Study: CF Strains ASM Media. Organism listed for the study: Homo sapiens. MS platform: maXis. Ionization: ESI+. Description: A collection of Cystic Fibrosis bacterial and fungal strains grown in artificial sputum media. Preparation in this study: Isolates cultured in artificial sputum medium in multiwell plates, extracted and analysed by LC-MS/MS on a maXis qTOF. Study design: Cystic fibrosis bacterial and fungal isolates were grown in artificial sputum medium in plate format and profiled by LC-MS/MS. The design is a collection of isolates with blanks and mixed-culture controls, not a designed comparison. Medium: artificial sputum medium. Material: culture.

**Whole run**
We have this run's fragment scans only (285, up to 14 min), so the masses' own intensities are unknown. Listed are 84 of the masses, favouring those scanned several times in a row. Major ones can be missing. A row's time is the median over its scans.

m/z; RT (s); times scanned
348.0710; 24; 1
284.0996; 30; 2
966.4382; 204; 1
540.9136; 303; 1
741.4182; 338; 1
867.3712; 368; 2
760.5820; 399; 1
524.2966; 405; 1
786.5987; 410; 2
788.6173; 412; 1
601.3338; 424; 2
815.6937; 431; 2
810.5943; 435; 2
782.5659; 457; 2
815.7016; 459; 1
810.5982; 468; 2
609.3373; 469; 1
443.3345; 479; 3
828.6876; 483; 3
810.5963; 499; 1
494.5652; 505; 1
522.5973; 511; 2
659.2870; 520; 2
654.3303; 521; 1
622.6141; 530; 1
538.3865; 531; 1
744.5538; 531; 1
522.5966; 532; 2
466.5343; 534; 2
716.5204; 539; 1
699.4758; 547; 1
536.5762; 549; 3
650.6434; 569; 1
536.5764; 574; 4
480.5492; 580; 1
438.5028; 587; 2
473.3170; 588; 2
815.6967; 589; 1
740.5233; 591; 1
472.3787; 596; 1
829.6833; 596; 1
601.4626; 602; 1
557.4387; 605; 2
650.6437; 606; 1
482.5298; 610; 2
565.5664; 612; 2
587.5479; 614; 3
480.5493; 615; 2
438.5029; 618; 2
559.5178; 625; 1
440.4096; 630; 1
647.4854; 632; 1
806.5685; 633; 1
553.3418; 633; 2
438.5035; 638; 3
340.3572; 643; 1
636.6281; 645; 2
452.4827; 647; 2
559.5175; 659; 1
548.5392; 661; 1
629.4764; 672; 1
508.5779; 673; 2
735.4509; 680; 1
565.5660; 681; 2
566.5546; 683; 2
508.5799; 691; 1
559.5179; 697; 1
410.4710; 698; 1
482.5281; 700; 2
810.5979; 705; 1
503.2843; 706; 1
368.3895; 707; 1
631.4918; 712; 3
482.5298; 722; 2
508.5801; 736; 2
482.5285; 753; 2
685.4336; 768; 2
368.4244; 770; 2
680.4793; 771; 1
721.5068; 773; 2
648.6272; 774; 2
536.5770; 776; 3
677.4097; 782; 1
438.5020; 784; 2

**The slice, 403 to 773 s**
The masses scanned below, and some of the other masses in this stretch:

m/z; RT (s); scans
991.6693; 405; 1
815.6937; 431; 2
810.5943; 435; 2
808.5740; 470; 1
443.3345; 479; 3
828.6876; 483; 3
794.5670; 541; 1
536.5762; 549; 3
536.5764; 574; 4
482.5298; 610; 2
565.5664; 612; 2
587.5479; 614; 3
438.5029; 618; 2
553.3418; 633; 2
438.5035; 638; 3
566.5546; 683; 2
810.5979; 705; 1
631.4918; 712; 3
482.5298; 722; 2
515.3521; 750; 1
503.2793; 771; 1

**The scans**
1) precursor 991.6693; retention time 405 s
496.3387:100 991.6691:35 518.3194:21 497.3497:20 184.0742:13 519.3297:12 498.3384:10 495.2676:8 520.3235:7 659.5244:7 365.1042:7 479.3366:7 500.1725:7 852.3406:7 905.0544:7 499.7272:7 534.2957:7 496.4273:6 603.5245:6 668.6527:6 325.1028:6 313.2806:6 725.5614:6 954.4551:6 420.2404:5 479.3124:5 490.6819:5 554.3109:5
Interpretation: Probably LPC 16:0, C24H50NO7P, as [2M+H]+. This ion alone may not settle the call.
Assigned peaks: 554.3109 C25H49NO10P+ | 725.5614 C39H83O7P2+ | 991.6691 precursor

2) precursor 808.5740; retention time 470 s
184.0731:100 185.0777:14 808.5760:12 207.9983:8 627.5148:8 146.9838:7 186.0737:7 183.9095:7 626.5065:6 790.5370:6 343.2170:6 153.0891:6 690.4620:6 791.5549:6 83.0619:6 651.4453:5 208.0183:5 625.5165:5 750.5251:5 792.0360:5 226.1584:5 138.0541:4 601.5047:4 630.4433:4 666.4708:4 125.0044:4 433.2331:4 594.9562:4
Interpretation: Tentatively CCCCCCCCCCCCCCCC(=O)OCC(COP(=O)([O-])OCC[N+](C)(C)C)OC(=O)CCCCCCCC1OOC(CCCCCCCC)O1 or a related isomer (C42H82NO11P, [M+H]+).
Assigned peaks: 138.0541 C7H8NO2+ | 146.9838 C4H4O4P+ | 184.0731 C5H15NO4P+ | 433.2331 C21H38O7P+ | 601.5047 C35H69O7+ | 666.4708 C34H69NO9P+ | 750.5251 C39H77NO10P+ (C3H6O lost) | 808.5760 precursor

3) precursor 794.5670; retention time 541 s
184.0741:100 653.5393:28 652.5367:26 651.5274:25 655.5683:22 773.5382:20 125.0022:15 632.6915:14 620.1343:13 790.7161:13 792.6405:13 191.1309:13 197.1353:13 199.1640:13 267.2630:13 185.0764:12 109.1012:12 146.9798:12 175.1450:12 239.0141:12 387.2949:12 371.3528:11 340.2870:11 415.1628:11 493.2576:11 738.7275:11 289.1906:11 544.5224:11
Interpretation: Tentative composition C45H81NO8P+.
Assigned peaks: 109.1012 C8H13+ | 184.0741 C5H15NO4P+ | 289.1906 C15H30O3P+ | 340.2870 C20H38NO3+ | 371.3528 C23H47O3+ | 655.5683 C43H75O4+

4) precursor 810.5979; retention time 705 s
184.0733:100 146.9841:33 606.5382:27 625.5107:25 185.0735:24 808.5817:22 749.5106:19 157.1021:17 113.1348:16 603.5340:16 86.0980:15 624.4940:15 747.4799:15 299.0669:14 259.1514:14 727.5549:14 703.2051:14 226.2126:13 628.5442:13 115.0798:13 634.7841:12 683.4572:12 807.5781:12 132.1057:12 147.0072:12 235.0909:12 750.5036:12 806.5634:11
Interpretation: Probably PC 38:4, C46H84NO8P, as [M+H]+.
Assigned peaks: 146.9841 C4H4O4P+ | 157.1021 C12H13+ | 184.0733 C5H15NO4P+ | 299.0669 C13H16O6P+ | 603.5340 C39H71O4+ | 624.4940 C33H71NO7P+

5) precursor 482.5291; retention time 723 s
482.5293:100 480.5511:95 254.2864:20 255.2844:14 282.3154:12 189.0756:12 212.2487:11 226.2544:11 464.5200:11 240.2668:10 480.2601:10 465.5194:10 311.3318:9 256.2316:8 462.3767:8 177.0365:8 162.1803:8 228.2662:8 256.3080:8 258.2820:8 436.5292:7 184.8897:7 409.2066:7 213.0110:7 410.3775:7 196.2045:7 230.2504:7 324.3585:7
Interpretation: Mass differences fit H2O to 464.5200. Formula: undetermined. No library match.

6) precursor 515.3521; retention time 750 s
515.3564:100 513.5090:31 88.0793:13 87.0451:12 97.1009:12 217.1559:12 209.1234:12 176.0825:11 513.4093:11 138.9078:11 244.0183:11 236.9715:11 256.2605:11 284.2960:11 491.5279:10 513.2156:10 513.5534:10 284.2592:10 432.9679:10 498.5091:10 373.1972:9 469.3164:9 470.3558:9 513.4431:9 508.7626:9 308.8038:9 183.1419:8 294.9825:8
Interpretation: Low-mass fragments fit 97.1009 C7H13+, 87.0451 C4H7O2+. Formula: undetermined. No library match.

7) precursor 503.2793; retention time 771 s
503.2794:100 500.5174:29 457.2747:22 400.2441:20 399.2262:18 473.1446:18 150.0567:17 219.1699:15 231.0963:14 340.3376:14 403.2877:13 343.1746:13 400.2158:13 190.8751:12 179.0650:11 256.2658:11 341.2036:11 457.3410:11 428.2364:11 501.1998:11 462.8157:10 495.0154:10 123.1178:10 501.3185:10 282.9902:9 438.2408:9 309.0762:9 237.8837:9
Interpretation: Mass differences fit CH2O2 to 457.2747. Low-mass fragments fit 123.1178 C9H15+. Formula: undetermined. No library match.

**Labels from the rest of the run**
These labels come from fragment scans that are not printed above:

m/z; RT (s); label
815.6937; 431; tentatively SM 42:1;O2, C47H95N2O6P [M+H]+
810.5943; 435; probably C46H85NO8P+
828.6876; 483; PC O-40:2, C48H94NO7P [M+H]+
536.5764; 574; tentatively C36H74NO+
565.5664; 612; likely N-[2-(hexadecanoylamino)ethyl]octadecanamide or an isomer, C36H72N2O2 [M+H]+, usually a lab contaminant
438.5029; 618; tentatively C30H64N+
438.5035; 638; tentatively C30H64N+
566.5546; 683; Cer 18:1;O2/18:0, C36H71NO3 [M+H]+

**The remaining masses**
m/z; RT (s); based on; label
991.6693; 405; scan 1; likely LPC 16:0, C24H50NO7P [2M+H]+
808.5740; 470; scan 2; tentatively CCCCCCCCCCCCCCCC(=O)OCC(COP(=O)([O-])OCC[N+](C)(C)C)OC(=O)CCCCCCCC1OOC(CCCCCCCC)O1 or an isomer, C42H82NO11P [M+H]+
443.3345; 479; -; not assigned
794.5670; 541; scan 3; tentatively C45H81NO8P+
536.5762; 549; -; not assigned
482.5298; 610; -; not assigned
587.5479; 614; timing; probably [M+Na]+ of the molecule that gives 565.5664 (likely N-[2-(hexadecanoylamino)ethyl]octadecanamide or an isomer), usually a lab contaminant
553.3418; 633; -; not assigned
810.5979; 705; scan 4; likely PC 38:4, C46H84NO8P [M+H]+
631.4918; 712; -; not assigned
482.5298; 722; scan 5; not assigned
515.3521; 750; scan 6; not assigned
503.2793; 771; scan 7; not assigned

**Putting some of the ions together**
- At 612 s, 2 masses probably come from one molecule, likely N-[2-(hexadecanoylamino)ethyl]octadecanamide or an isomer (C36H72N2O2), usually a lab contaminant: 565.5664 [M+H]+ and 587.5479 [M+Na]+.